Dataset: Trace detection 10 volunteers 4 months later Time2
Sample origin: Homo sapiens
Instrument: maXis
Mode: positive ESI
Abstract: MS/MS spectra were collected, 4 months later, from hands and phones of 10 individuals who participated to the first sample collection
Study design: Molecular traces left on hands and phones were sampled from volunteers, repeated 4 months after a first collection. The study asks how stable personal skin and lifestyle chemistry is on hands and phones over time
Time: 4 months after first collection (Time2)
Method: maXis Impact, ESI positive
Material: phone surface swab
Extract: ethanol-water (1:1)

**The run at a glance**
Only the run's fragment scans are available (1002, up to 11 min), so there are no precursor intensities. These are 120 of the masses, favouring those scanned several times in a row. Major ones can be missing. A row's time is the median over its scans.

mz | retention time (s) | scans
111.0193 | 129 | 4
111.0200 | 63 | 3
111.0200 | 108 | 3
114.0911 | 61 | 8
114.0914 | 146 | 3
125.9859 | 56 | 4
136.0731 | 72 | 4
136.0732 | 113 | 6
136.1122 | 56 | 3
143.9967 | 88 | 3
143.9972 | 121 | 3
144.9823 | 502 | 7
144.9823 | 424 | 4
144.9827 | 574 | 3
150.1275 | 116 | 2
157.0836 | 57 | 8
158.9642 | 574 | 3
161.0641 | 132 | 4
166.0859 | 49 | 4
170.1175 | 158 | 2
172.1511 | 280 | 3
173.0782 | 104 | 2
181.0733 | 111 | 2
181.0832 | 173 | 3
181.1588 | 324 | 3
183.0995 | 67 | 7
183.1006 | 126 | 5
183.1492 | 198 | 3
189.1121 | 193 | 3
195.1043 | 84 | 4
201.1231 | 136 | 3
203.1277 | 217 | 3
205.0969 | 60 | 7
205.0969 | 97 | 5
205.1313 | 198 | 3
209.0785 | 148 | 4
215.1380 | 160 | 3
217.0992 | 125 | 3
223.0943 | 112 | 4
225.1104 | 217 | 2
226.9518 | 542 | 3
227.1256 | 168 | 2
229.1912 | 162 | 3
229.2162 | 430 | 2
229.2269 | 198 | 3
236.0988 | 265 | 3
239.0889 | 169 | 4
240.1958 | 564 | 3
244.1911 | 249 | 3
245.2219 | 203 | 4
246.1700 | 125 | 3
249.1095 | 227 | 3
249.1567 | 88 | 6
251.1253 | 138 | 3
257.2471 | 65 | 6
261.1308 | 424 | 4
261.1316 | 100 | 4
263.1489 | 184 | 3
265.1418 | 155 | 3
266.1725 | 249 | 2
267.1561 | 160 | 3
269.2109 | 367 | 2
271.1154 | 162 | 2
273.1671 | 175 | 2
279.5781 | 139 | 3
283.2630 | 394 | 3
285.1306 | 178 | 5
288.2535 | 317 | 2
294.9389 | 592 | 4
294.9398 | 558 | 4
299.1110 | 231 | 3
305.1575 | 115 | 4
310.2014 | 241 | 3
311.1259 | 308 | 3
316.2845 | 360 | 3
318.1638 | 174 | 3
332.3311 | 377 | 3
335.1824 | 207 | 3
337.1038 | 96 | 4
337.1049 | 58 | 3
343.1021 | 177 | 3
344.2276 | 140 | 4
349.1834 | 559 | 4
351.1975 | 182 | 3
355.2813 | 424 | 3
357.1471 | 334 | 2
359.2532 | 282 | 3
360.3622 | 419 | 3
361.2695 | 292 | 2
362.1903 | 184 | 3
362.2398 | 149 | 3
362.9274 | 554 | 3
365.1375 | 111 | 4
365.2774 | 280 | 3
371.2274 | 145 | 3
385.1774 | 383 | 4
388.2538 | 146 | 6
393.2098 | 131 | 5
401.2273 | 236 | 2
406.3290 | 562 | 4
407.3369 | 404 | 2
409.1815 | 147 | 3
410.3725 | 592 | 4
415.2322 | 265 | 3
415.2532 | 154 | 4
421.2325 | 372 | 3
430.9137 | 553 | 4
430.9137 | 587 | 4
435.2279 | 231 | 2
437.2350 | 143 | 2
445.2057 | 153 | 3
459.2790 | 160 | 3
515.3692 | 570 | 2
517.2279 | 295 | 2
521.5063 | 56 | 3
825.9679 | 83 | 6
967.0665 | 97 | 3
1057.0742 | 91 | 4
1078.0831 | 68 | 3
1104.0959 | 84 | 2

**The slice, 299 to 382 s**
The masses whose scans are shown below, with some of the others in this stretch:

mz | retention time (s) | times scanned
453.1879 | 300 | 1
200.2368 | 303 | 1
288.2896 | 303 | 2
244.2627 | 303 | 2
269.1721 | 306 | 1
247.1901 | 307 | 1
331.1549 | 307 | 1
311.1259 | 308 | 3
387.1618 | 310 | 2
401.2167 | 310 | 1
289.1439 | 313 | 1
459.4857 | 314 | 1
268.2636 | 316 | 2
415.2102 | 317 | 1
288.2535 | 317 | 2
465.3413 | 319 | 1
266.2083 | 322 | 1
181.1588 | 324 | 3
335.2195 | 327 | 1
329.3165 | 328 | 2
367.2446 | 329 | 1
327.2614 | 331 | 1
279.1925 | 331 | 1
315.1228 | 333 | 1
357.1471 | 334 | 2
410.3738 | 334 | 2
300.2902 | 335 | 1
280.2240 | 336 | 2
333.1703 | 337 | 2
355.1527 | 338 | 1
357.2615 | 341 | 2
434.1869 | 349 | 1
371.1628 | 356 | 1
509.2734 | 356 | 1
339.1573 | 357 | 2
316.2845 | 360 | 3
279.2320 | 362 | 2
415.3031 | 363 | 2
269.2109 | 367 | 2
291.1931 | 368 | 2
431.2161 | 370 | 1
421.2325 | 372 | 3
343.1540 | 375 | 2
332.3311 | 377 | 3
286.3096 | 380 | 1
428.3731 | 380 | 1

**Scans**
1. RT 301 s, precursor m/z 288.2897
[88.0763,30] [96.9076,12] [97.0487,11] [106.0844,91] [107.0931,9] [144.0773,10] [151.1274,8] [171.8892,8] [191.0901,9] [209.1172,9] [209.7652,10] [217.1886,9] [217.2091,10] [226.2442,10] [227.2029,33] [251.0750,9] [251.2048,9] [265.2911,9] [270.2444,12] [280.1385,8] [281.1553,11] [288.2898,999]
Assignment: Best ion formula, uncertain: C17H38NO2+.

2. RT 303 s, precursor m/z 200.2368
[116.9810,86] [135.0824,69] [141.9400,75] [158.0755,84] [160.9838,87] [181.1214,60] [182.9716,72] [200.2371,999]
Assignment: Best ion formula, uncertain: C13H30N+.

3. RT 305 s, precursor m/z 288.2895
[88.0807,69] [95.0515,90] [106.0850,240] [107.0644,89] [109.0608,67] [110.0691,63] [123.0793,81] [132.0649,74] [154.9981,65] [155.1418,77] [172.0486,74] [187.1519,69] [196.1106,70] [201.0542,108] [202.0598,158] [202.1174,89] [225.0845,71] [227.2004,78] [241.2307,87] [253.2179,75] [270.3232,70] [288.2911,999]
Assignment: Best ion formula, uncertain: C17H38NO2+.

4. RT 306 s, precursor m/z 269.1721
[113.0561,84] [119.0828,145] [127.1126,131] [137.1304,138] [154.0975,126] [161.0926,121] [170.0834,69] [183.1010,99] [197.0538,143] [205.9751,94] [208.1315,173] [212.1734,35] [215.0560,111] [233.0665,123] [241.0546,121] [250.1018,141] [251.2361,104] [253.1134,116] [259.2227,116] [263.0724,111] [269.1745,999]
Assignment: Composition C13H26NaO4+; not identified further. Another ion of the same compound would help confirm this.

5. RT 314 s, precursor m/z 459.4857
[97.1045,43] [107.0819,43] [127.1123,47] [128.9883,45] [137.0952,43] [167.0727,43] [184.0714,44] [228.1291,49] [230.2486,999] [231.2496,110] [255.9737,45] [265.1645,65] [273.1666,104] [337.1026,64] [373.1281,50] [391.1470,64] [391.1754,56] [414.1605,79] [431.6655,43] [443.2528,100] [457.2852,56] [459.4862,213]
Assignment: Best ion formula, uncertain: C28H63N2O2+. A better scan would help confirm this.
Peaks:
- 459.4862: C28H63N2O2+ (precursor)
- 230.2486: C14H32NO+
- 127.1123: C8H15O+
- 107.0819: C3H11N2O2+

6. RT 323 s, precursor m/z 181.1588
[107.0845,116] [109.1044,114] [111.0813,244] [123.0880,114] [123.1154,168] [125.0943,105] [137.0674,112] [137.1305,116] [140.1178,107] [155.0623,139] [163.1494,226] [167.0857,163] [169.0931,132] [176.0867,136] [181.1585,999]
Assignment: Best ion formula, uncertain: C12H21O+.
Peaks:
- 181.1585: C12H21O+ (precursor)
- 163.1494: C12H19+ loss of H2O
- 137.1305: C10H17+ loss of C2H4O
- 125.0943: C8H13O+ loss of C4H8
- 123.1154: C9H15+ loss of C3H6O
- 111.0813: C7H11O+ loss of C5H10
- 107.0845: C8H11+ loss of C4H10O

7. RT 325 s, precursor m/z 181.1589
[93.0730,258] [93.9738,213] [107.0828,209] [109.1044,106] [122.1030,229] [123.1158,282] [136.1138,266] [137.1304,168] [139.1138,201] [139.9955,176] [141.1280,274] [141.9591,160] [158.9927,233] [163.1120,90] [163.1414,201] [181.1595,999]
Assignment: Best ion formula, uncertain: C12H21O+. A better scan would help confirm this. Some main peaks are unassigned, so the spectrum may be mixed.

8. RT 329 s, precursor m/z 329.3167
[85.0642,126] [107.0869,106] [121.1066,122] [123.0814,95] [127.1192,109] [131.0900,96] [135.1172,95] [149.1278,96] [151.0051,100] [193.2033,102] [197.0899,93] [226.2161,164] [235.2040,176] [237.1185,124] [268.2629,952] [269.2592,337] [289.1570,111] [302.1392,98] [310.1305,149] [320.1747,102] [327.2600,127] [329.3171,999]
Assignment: Best ion formula, uncertain: C19H41N2O2+.
Possible structures for C19H40N2O2 [M+H]+ (probability):
- 0.45 N,N-dimethyl-3-(tetradecanoylamino)propan-1-amine oxide, CCCCCCCCCCCCCC(=O)NCCC[N+](C)(C)[O-]
- 0.55 not listed
Peaks:
- 329.3171: C19H41N2O2+ (precursor)
- 269.2592: C16H33N2O+ loss of C3H8O
- 268.2629: C17H34NO+ loss of C2H7NO
- 226.2161: C14H28NO+ loss of C5H13NO
- 149.1278: C6H17N2O2+ loss of C13H24
- 135.1172: C10H15+
- 123.0814: C8H11O+
- 107.0869: C8H11+
- 85.0642: C5H9O+

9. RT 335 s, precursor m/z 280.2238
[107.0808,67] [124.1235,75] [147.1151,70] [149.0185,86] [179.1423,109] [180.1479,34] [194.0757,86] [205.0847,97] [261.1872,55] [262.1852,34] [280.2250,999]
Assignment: Best ion formula, uncertain: C15H31NNaO2+. Another ion of the same compound would help confirm this.

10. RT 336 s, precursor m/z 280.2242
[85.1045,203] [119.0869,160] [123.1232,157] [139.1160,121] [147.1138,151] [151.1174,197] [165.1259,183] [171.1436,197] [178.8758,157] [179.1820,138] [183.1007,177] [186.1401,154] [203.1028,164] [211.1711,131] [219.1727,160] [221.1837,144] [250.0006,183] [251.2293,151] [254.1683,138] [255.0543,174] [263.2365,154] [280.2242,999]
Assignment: Composition C15H31NNaO2+; not identified further. Another ion of the same compound would help confirm this.

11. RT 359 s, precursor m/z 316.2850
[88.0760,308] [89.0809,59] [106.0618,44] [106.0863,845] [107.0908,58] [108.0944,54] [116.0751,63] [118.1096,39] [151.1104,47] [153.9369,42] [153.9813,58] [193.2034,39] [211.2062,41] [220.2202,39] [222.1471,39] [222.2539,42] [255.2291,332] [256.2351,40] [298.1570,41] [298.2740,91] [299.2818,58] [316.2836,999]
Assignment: [M+H]+ of C18H37NO3; a weak lead is N,N-bis(2-hydroxyethyl)tetradecanamide, CCCCCCCCCCCCCC(=O)N(CCO)CCO or something close to it. Class: Fatty Acyls.
Peaks:
- 316.2836: C18H38NO3+ (precursor)
- 298.2740: C18H36NO2+ loss of H2O
- 255.2291: C16H31O2+ loss of C2H7NO
- 211.2062: C14H27O+ loss of C4H11NO2
- 151.1104: C10H15O+
- 106.0863: C4H12NO2+
- 88.0760: C4H10NO+

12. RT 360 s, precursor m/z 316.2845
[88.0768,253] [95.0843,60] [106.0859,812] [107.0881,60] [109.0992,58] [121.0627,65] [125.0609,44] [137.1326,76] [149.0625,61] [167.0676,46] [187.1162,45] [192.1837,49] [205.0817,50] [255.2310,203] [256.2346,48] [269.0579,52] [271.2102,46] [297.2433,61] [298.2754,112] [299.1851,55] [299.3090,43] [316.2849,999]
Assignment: Likely formula C18H37NO3 ([M+H]+, ion C18H38NO3+). Class: Fatty Acyls.
Possible structures for C18H37NO3 [M+H]+ (probability):
- 0.45 N,N-bis(2-hydroxyethyl)tetradecanamide, CCCCCCCCCCCCCC(=O)N(CCO)CCO
- 0.55 not listed
Peaks:
- 316.2849: C18H38NO3+ (precursor)
- 298.2754: C18H36NO2+ loss of H2O
- 255.2310: C16H31O2+ loss of C2H7NO
- 137.1326: C10H17+
- 125.0609: C7H9O2+
- 121.0627: C8H9O+
- 109.0992: C8H13+
- 106.0859: C4H12NO2+
- 95.0843: C7H11+
- 88.0768: C4H10NO+

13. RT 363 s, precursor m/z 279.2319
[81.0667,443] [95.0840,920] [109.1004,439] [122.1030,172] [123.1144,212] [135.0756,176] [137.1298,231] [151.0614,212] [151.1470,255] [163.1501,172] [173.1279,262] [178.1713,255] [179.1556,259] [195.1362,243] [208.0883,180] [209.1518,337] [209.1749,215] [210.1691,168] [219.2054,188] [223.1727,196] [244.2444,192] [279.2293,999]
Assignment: Composition C18H31O2+; not identified further.

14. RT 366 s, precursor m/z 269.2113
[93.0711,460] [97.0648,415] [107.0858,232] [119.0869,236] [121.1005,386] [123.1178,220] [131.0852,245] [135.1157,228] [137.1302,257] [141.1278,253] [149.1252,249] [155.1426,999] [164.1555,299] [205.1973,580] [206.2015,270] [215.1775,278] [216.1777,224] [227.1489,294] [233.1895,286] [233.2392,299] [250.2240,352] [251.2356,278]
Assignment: Best ion formula, uncertain: C16H29O3+.
Peaks:
- 233.1895: C16H25O+ loss of 2 H2O
- 215.1775: C16H23+ loss of 3 H2O
- 155.1426: C10H19O+ loss of C6H10O2
- 141.1278: C9H17O+ loss of C7H12O2
- 135.1157: C10H15+ loss of C6H14O3
- 131.0852: C10H11+
- 123.1178: C9H15+ loss of C7H14O3
- 121.1005: C9H13+ loss of C7H16O3
- 119.0869: C9H11+
- 107.0858: C8H11+ loss of C8H18O3
- 97.0648: C6H9O+ loss of C10H20O2
- 93.0711: C7H9+ loss of C9H20O3

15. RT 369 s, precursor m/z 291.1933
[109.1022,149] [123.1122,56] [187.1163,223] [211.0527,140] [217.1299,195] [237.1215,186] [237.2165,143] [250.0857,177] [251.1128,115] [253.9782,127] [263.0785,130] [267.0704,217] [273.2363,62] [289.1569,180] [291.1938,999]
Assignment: Best ion formula, uncertain: C16H28NaO3+. Another ion of the same compound would help confirm this. Some main peaks are unassigned, so the spectrum may be mixed.

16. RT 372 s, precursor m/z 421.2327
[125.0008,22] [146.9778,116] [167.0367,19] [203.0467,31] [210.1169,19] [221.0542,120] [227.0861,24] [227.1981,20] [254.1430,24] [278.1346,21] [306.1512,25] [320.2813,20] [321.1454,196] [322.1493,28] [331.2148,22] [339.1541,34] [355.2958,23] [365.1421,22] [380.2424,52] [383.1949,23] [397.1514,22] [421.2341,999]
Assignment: [M+Na]+ of C18H39O7P; best candidate, uncertain: Tri(butoxyethyl)phosphate, CCCCOCCOP(=O)(OCCOCCCC)OCCOCCCC. Class: Organic phosphoric acids and derivatives.
Possible structures for C18H39O7P [M+Na]+ (probability):
- 0.69 Tri(butoxyethyl)phosphate, CCCCOCCOP(=O)(OCCOCCCC)OCCOCCCC
- 0.31 not listed
Peaks:
- 421.2341: C18H39NaO7P+ (precursor)
- 321.1454: C12H27NaO6P+ loss of C6H12O
- 227.1981: C14H27O2+
- 221.0542: C6H15NaO5P+

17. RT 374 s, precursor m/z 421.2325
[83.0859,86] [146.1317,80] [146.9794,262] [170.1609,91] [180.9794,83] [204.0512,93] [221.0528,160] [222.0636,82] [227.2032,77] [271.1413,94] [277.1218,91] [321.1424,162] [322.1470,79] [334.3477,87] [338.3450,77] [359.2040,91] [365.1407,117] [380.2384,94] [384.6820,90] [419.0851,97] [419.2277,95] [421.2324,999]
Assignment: Best ion formula, uncertain: C18H39NaO7P+.

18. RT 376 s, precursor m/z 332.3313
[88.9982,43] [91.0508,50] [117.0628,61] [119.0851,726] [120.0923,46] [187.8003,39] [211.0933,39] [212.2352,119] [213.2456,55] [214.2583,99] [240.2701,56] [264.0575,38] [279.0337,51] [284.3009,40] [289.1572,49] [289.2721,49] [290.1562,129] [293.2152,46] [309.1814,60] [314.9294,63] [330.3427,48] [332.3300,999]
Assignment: Best ion formula, uncertain: C23H42N+.
Peaks:
- 332.3300: C23H42N+ (precursor)
- 240.2701: C16H34N+ loss of C7H8
- 212.2352: C14H30N+ loss of C9H12
- 119.0851: C9H11+

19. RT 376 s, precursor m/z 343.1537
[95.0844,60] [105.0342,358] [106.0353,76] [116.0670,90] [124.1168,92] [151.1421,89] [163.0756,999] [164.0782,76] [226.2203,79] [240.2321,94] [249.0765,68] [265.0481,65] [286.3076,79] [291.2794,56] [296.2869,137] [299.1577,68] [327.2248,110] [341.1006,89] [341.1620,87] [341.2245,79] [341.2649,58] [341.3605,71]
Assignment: [M+H]+ of C20H22O5; best candidate, uncertain: Di(propylene glycol) dibenzoate, CC(COCC(C)OC(=O)c1ccccc1)OC(=O)c1ccccc1. Class: Benzene and substituted derivatives.
Possible structures for C20H22O5 [M+H]+ (probability):
- 0.54 Di(propylene glycol) dibenzoate, CC(COCC(C)OC(=O)c1ccccc1)OC(=O)c1ccccc1
- 0.09 2-(2-benzoyloxypropoxy)propyl benzoate, CC(COC(=O)c1ccccc1)OCC(C)OC(=O)c1ccccc1
- 0.08 3-(3-benzoyloxypropoxy)propyl benzoate, O=C(OCCCOCCCOC(=O)c1ccccc1)c1ccccc1
- 0.29 not listed
Peaks:
- 249.0765: C13H13O5+ loss of C7H10
- 163.0756: C10H11O2+ loss of C10H12O3
- 105.0342: C7H5O+
- 95.0844: C7H11+

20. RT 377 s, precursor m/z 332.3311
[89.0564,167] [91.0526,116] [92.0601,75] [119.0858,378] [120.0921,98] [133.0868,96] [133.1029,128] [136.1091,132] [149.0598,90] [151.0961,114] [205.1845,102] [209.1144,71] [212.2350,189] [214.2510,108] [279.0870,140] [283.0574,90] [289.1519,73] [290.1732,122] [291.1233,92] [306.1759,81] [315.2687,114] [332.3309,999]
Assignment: Composition C23H42N+; not identified further. A better scan would help confirm this.

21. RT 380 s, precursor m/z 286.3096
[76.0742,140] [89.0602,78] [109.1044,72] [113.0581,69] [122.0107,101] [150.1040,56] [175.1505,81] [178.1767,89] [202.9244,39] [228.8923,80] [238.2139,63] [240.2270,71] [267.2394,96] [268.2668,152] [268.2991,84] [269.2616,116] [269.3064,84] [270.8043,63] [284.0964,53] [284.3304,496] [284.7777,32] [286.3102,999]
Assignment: Best ion formula, uncertain: C18H40NO+. The call may need more than this one scan.

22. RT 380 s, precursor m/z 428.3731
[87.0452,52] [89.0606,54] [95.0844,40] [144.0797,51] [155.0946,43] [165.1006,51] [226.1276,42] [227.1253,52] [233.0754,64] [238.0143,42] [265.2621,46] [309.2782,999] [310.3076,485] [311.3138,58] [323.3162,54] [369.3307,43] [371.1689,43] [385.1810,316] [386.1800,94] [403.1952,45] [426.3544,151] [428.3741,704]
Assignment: Composition C25H50NO4+; not identified further.
Possible structures for C25H50NO4 [M]+ (probability):
- 0.19 CCCCCCCCC=CCCCCCCCC(=O)OCC[N+](C)(CCO)CCO
- 0.81 not listed
Peaks:
- 428.3741: C25H50NO4+ (precursor)
- 310.3076: C20H40NO+ loss of C5H10O3
- 309.2782: C20H37O2+ loss of C5H13NO2
- 227.1253: C12H19O4+
- 144.0797: C10H10N+
- 95.0844: C7H11+
- 87.0452: C4H7O2+

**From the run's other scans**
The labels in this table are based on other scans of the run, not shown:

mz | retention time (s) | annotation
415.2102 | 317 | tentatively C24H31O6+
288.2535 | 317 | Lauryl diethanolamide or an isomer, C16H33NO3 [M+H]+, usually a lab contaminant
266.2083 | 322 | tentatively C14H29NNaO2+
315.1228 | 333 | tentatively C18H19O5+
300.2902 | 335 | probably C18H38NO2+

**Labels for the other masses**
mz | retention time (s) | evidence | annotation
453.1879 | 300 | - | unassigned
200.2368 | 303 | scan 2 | tentatively C13H30N+
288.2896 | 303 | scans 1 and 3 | tentatively C17H38NO2+
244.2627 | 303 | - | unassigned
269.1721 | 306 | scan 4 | probably C13H26NaO4+
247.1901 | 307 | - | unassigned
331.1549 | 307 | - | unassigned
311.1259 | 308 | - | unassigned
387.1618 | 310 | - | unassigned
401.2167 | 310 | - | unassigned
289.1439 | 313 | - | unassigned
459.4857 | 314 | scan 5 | tentatively C28H63N2O2+
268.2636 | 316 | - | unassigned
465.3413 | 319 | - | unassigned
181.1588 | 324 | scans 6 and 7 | tentatively C12H21O+
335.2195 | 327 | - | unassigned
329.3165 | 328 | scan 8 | tentatively C19H41N2O2+
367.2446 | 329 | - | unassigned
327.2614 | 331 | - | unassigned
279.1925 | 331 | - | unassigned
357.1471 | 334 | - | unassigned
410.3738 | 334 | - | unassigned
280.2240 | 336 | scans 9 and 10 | tentatively C15H31NNaO2+
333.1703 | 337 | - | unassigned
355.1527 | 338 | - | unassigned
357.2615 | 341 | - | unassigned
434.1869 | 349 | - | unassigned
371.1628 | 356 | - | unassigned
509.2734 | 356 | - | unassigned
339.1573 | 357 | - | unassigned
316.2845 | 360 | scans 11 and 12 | tentatively N,N-bis(2-hydroxyethyl)tetradecanamide or an isomer, C18H37NO3 [M+H]+, usually a lab contaminant
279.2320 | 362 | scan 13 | probably C18H31O2+
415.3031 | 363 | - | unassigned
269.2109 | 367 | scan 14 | tentatively C16H29O3+
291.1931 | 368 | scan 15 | tentatively C16H28NaO3+ (the spectrum may be mixed)
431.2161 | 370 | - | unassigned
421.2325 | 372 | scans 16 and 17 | tentatively Tri(butoxyethyl)phosphate, C18H39O7P [M+Na]+, usually a lab contaminant
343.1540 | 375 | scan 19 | tentatively Di(propylene glycol) dibenzoate, C20H22O5 [M+H]+, usually a lab contaminant
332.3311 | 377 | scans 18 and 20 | tentatively C23H42N+
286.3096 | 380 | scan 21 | tentatively C18H40NO+
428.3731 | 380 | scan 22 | C25H50NO4+